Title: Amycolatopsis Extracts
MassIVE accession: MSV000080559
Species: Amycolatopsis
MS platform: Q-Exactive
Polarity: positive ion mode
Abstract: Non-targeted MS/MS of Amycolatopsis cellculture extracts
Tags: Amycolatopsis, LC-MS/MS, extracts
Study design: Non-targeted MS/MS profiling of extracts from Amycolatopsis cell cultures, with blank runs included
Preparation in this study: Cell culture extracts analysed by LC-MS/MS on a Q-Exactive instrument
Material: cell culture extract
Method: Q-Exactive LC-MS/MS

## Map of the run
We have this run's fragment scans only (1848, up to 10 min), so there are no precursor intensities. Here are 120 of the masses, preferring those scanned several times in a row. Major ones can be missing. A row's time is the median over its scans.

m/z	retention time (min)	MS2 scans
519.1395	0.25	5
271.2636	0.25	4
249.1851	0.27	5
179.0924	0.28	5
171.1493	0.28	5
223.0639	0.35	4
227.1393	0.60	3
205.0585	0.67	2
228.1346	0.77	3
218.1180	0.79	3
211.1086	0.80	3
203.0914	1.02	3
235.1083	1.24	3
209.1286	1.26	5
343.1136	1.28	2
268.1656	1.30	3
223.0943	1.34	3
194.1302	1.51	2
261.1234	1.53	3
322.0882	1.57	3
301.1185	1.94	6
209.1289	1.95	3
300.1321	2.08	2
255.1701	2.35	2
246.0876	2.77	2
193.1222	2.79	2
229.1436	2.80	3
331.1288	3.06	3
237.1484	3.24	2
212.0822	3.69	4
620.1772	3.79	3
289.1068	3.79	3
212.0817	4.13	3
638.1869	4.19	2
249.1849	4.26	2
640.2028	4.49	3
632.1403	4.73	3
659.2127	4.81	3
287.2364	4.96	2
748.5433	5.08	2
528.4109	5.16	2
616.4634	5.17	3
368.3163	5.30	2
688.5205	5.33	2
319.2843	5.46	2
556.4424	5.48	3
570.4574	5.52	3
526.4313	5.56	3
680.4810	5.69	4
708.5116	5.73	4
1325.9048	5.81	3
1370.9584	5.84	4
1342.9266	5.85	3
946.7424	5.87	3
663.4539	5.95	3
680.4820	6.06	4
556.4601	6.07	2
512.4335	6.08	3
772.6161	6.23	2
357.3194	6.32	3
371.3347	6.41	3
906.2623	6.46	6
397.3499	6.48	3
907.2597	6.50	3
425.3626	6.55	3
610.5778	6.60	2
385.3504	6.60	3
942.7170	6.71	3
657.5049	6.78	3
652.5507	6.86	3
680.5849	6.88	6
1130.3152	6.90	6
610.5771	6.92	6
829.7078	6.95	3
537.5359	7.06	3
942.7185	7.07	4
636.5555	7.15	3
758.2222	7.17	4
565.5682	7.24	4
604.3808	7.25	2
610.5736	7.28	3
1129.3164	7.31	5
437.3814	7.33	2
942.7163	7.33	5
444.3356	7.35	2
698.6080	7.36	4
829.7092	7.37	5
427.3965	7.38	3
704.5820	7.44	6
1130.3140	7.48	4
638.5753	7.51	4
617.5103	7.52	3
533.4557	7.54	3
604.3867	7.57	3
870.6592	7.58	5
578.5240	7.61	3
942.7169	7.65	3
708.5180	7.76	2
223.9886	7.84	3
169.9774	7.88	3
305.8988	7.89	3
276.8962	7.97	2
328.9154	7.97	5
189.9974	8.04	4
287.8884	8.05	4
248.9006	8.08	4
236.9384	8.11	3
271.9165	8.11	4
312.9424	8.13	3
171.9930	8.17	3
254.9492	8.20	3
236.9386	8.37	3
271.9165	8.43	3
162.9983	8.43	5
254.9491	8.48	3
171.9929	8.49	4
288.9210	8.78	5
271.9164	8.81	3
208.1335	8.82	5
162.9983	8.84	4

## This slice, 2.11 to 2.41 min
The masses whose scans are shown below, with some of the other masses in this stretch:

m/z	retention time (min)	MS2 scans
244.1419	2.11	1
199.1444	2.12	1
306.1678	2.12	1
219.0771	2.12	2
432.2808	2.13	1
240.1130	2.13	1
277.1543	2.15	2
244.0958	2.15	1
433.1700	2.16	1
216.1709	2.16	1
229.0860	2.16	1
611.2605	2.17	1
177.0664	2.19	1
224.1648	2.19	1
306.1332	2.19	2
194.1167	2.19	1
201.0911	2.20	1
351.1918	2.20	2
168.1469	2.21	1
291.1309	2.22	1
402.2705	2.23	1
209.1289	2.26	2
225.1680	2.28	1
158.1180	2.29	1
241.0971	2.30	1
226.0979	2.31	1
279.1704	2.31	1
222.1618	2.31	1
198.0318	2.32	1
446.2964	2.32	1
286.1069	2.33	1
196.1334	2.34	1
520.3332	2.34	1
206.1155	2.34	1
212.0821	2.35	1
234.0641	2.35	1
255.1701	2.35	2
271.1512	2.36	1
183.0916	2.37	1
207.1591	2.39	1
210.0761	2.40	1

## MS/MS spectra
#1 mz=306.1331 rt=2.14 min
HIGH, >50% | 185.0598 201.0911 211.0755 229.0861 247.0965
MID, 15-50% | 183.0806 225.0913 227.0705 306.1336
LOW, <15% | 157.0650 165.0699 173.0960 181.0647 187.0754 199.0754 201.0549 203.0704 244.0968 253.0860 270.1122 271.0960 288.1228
Ion formula C16H20NO5+; adduct and structure open.
Peaks:
- 306.1336 precursor
- 270.1122 C16H16NO3+ (loss of 2 H2O)
- 253.0860 C16H13O3+ (loss of 2 H2O + NH3)
- 247.0965 C14H15O4+ (loss of C2H5NO)
- 244.0968 C14H14NO3+ (loss of C2H6O2)
- 229.0861 C14H13O3+ (loss of C2H7NO2)
- 227.0705 C14H11O3+
- 225.0913 C15H13O2+
- 211.0755 C14H11O2+
- 203.0704 C12H11O3+ (loss of C4H9NO2)
- 201.0911 C13H13O2+ (loss of C3H7NO3)
- 199.0754 C13H11O2+ (loss of C3H9NO3)
- 185.0598 C12H9O2+ (loss of C4H11NO3)
- 183.0806 C13H11O+ (loss of C3H9NO4)
- 157.0650 C11H9O+ (loss of C5H11NO4)

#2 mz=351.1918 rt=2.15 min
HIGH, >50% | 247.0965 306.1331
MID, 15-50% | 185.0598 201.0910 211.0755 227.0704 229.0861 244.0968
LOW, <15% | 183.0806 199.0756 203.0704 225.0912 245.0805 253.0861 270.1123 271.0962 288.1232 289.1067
Ion formula probably C18H27N2O5+.
Peaks:
- 306.1331 C16H20NO5+ (loss of C2H7N)
- 270.1123 C16H16NO3+
- 247.0965 C14H15O4+ (loss of C4H12N2O)
- 225.0912 C15H13O2+
- 201.0910 C13H13O2+ (loss of C5H14N2O3)
- 185.0598 C12H9O2+
- 183.0806 C13H11O+

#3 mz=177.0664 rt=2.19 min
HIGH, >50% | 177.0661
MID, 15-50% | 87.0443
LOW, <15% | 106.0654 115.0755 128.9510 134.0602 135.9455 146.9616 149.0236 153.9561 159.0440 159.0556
Likely formula C9H8N2O2 ([M+H]+, ion C9H9N2O2+).

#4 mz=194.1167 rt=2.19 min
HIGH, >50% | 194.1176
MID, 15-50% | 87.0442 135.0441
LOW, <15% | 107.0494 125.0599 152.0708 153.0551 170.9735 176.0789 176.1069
Ion formula probably C11H16NO2+. This scan alone may not settle the call.
Peaks:
- 194.1176 precursor
- 152.0708 C8H10NO2+ (loss of C3H6)
- 135.0441 C8H7O2+ (loss of C3H9N)
- 107.0494 C7H7O+ (loss of C4H9NO)
- 87.0442 C4H7O2+ (loss of C7H9N)

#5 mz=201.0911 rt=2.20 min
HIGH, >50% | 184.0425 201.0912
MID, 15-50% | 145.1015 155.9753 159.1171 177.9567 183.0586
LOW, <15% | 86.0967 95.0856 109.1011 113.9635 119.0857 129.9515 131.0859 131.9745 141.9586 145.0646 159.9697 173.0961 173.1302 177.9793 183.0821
Losses from the precursor: CO to 173.0961. By mass alone: 145.1015 C11H13+, 131.0859 C10H11+, 119.0857 C9H11+, 95.0856 C7H11+, 86.0967 C5H12N+. No formula scored well. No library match.

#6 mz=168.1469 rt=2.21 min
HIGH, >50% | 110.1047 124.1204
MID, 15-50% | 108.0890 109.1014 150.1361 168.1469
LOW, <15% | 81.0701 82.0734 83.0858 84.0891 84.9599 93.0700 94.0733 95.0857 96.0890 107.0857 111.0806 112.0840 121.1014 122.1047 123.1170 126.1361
Ion formula C11H19O+; adduct and structure open. The selected precursor is its M+1 isotope peak.

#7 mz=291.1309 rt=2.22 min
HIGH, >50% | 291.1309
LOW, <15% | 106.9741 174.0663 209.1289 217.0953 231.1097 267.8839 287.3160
Ion formula probably C13H20N2NaO4+.
Peaks:
- 291.1309 precursor
- 231.1097 C11H16N2NaO2+ (loss of C2H4O2)
- 217.0953 C10H14N2NaO2+ (loss of C3H6O2)
- 209.1289 C11H17N2O2+ (loss of C2H3NaO2)
- 174.0663 C9H11NaO2+•
- 106.9741 C3NaO3+ (loss of C10H20N2O)

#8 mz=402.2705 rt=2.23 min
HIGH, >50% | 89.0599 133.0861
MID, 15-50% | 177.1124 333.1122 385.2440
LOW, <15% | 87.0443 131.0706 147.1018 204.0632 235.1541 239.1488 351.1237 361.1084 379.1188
Likely formula C17H36O9 ([M+NH4]+, ion C17H40NO9+). Class: Organooxygen compounds.
Chance of each structure for C17H36O9 [M+NH4]+:
- COCCOCCOCCOCCOCCOCCOCCOCCO, p=0.23
- OCCOCCOCCOCCCOCCOCCOCCOCCO (in silico), p=0.06
- OCCOCCOCCCOCCOCCOCCOCCOCCO (in silico), p=0.03
- none of these, p=0.68
Peaks:
- 385.2440 C17H37O9+ (loss of NH3)
- 177.1124 C8H17O4+
- 133.0861 C6H13O3+
- 131.0706 C6H11O3+
- 89.0599 C4H9O2+
- 87.0443 C4H7O2+

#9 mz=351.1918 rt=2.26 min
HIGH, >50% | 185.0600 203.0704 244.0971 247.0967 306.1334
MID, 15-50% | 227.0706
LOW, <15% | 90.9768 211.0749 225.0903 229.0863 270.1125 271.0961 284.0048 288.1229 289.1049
Ion formula probably C18H27N2O5+.
Peaks:
- 306.1334 C16H20NO5+ (loss of C2H7N)
- 247.0967 C14H15O4+ (loss of C4H12N2O)
- 203.0704 C12H11O3+ (loss of C6H16N2O2)
- 185.0600 C12H9O2+

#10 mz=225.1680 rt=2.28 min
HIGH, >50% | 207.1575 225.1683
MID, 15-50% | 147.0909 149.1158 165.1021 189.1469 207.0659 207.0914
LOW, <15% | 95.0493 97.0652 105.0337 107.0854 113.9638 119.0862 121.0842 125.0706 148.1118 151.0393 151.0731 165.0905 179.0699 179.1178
Ion formula probably C13H22NO2+. The selected precursor is its M+1 isotope peak.

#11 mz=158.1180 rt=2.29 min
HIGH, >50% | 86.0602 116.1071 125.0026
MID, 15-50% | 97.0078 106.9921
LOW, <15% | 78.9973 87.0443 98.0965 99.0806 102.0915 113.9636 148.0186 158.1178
Likely formula C8H15NO2 ([M+H]+, ion C8H16NO2+).
Peaks:
- 158.1178 precursor
- 116.1071 C6H14NO+ (loss of C2H2O)
- 102.0915 C5H12NO+ (loss of C3H4O)
- 87.0443 C4H7O2+ (loss of C4H9N)
- 86.0602 C4H8NO+ (loss of C4H8O)

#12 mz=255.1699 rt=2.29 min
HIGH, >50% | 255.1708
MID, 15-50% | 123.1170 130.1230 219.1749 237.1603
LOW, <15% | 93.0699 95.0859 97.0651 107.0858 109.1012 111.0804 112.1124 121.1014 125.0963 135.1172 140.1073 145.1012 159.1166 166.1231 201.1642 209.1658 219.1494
Likely formula C13H22N2O3 ([M+H]+, ion C13H23N2O3+).
Peaks:
- 255.1708 precursor
- 237.1603 C13H21N2O2+ (loss of H2O)
- 219.1494 C13H19N2O+ (loss of 2 H2O)
- 209.1658 C12H21N2O+ (loss of CH2O2)
- 166.1231 C10H16NO+ (loss of C3H7NO2)
- 159.1166 C12H15+
- 145.1012 C11H13+
- 140.1073 C8H14NO+ (loss of C5H9NO2)
- 135.1172 C10H15+ (loss of C3H8N2O3)
- 130.1230 C7H16NO+ (loss of C6H7NO2)
- 125.0963 C8H13O+ (loss of C5H10N2O2)
- 123.1170 C9H15+ (loss of C4H8N2O3)
- 121.1014 C9H13+ (loss of C4H10N2O3)
- 112.1124 C7H14N+ (loss of C6H9NO3)
- 111.0804 C7H11O+ (loss of C6H12N2O2)
- 109.1012 C8H13+ (loss of C5H10N2O3)
- 107.0858 C8H11+ (loss of C5H12N2O3)
- 97.0651 C6H9O+ (loss of C7H14N2O2)
- 95.0859 C7H11+ (loss of C6H12N2O3)
- 93.0699 C7H9+ (loss of C6H14N2O3)

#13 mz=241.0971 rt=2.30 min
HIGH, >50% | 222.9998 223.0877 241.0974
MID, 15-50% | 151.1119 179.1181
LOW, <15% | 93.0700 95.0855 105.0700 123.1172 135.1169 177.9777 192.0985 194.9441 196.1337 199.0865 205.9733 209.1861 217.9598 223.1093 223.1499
Ion formula C14H13N2O2+; adduct and structure open. This scan alone may not settle the call.

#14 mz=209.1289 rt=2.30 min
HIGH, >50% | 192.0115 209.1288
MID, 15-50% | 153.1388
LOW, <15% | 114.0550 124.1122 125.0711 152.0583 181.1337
Ion formula C11H17N2O2+; adduct and structure open. This scan alone may not settle the call.

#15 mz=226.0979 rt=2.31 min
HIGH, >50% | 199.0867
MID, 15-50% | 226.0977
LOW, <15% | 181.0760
Likely formula C13H11N3O ([M+H]+, ion C13H12N3O+).
Chance of each structure for C13H11N3O [M+H]+:
- 1-methyl-9H-pyrido[3,4-b]indole-3-carboxamide, Cc1nc(C(N)=O)cc2c1[nH]c1ccccc12, p=0.41
- none of these, p=0.59
Peaks:
- 226.0977 precursor
- 199.0867 C12H11N2O+ (loss of HCN)
- 181.0760 C12H9N2+ (loss of CH3NO)

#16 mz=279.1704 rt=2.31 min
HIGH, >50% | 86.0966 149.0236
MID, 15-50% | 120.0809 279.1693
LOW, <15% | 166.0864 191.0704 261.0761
Tentatively H-Leu-Phe-OH, CC(C)CC(N)C(=O)NC(Cc1ccccc1)C(=O)O or a related isomer (C15H22N2O3, [M+H]+). Class: Carboxylic acids and derivatives.
Peaks:
- 279.1693 precursor
- 166.0864 C9H12NO2+ (loss of C6H11NO)
- 149.0236 C8H5O3+ (loss of C7H18N2)
- 120.0809 C8H10N+ (loss of C7H13NO3)
- 86.0966 C5H12N+ (loss of C10H11NO3)

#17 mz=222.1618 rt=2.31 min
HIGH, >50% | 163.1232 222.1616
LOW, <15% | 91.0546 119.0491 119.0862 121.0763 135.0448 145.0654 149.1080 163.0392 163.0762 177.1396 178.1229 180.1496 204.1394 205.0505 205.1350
Likely formula C12H19N3O ([M+H]+, ion C12H20N3O+).
Peaks:
- 222.1616 precursor
- 205.1350 C12H17N2O+ (loss of NH3)
- 180.1496 C10H18N3+ (loss of C2H2O)
- 178.1229 C11H16NO+ (loss of CH4N2)
- 177.1396 C11H17N2+ (loss of CH3NO)
- 163.1232 C10H15N2+ (loss of C2H5NO)
- 119.0491 C8H7O+ (loss of C4H13N3)
- 91.0546 C7H7+ (loss of C5H13N3O)

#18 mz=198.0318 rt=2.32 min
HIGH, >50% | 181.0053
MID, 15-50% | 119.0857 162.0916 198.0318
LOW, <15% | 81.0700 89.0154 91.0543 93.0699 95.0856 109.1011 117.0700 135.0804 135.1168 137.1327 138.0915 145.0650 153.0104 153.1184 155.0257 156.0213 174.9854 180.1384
Ion formula probably C9H9ClNO2+.
Peaks:
- 198.0318 precursor
- 181.0053 C9H6ClO2+ (loss of NH3)
- 155.0257 C8H8ClO+ (loss of HNCO)
- 153.0104 C8H6ClO+ (loss of CH3NO)
- 117.0700 C9H9+ (loss of ClNO2)
- 91.0543 C7H7+ (loss of C2H2ClNO2)
- 89.0154 C4H6Cl+ (loss of C5H3NO2)

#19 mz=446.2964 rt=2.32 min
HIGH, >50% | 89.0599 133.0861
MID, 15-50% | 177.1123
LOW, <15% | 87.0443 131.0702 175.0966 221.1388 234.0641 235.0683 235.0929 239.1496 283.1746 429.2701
Likely formula C19H40O10 ([M+NH4]+, ion C19H44NO10+). Class: Organooxygen compounds.
Chance of each structure for C19H40O10 [M+NH4]+:
- CC(O)COCCOCCOCCOCCOCCOCCOCCOCCO, p=0.27
- CC(CO)OCCOCCOCCOCCOCCOCCOCCOCCO (in silico), p=0.09
- nonaethylene glycol monomethyl ether, COCCOCCOCCOCCOCCOCCOCCOCCOCCO, p=0.07
- OCCCOCCOCCOCCOCCOCCOCCOCCOCCO (in silico), p=0.04
- none of these, p=0.53
Peaks:
- 429.2701 C19H41O10+ (loss of NH3)
- 177.1123 C8H17O4+
- 133.0861 C6H13O3+
- 131.0702 C6H11O3+
- 89.0599 C4H9O2+
- 87.0443 C4H7O2+

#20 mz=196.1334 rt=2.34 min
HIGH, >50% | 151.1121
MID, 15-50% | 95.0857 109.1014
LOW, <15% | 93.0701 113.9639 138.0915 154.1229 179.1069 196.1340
Ion formula C11H18NO2+; adduct and structure open.
Peaks:
- 196.1340 precursor
- 154.1229 C9H16NO+ (loss of C2H2O)
- 151.1121 C10H15O+ (loss of CH3NO)
- 138.0915 C8H12NO+ (loss of C3H6O)
- 109.1014 C8H13+ (loss of C3H5NO2)
- 95.0857 C7H11+ (loss of C4H7NO2)
- 93.0701 C7H9+ (loss of C4H9NO2)

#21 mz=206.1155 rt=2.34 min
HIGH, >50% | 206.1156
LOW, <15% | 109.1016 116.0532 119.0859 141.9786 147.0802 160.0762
Ion formula C10H17NNaO2+; adduct and structure open. Another ion of the same compound would help confirm this.
Peaks:
- 206.1156 precursor
- 147.0802 C10H11O+
- 119.0859 C9H11+
- 109.1016 C8H13+ (loss of C2H4NNaO2)

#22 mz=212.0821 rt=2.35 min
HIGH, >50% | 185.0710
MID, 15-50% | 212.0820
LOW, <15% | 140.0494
Likely formula C12H9N3O ([M+H]+, ion C12H10N3O+).
Chance of each structure for C12H9N3O [M+H]+:
- 9H-pyrido[3,4-b]indole-3-carboxamide, NC(=O)c1cc2c(cn1)[nH]c1ccccc12, p=0.18
- 9H-Pyrido[3,4-b]indole-1-carboxamide, NC(=O)c1nccc2c1[nH]c1ccccc12, p=0.17
- none of these, p=0.65
Peaks:
- 212.0820 precursor
- 185.0710 C11H9N2O+ (loss of HCN)

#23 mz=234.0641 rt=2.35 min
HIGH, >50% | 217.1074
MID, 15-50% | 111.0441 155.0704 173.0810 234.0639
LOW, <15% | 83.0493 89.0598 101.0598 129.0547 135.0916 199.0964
Comes out with scan 22, and together they fit one molecule, C12H9N3O, as [M+H]+ there and [M+Na]+ here. So this ion is probably C12H9N3NaO+.

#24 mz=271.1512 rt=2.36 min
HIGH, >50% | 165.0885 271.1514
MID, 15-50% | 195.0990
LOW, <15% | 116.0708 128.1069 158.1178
No formula scored well. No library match.

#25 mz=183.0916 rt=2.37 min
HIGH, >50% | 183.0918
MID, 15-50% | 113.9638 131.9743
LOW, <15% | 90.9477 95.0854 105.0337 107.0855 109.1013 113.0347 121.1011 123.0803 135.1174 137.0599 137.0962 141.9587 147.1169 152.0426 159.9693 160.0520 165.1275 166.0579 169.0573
Ion formula probably C12H11N2+. This spectrum alone may not be enough to confirm it.

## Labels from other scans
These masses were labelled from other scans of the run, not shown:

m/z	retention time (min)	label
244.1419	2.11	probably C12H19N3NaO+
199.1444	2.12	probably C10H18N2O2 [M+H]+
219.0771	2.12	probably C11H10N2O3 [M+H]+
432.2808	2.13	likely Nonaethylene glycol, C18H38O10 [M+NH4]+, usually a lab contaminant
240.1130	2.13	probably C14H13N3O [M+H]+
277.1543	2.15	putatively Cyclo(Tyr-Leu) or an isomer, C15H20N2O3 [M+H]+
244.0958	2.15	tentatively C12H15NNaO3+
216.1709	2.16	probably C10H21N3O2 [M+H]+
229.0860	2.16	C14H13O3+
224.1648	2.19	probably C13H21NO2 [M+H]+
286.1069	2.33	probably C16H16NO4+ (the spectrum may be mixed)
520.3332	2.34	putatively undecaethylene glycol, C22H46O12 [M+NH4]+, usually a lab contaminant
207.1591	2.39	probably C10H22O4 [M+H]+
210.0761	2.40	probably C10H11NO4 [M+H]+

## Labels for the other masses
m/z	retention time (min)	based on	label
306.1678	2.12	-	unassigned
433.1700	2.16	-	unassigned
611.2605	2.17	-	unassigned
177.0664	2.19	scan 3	probably C9H8N2O2 [M+H]+
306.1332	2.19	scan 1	C16H20NO5+
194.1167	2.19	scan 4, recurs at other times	tentatively C11H16NO2+ (perhaps background, or a peak's tail)
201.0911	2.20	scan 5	unassigned
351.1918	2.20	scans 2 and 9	tentatively C18H27N2O5+
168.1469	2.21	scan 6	perhaps an isotope peak of C11H19O+
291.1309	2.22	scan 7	tentatively C13H20N2NaO4+
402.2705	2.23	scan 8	probably C17H36O9 [M+NH4]+, in a PEG-type series, so probably a contaminant
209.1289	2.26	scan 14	probably C11H17N2O2+
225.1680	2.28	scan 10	perhaps an isotope peak of C13H22NO2+
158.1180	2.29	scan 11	probably C8H15NO2 [M+H]+
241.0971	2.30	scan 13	probably C14H13N2O2+
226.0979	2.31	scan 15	probably C13H11N3O [M+H]+
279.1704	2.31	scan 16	tentatively H-Leu-Phe-OH or an isomer, C15H22N2O3 [M+H]+
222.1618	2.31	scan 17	probably C12H19N3O [M+H]+
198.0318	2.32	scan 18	tentatively C9H9ClNO2+
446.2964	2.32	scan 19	probably C19H40O10 [M+NH4]+, in a PEG-type series, so probably a contaminant
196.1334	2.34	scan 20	C11H18NO2+
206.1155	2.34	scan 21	probably C10H17NNaO2+
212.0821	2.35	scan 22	probably C12H9N3O [M+H]+
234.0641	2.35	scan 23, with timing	probably [M+Na]+ of the molecule that gives 212.0821 (C12H9N3O)
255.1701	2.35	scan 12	probably C13H22N2O3 [M+H]+
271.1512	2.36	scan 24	unassigned
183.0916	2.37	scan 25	tentatively C12H11N2+

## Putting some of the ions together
- At 2.35 min, 2 masses probably come from one molecule, C12H9N3O: 212.0821 [M+H]+ and 234.0641 [M+Na]+.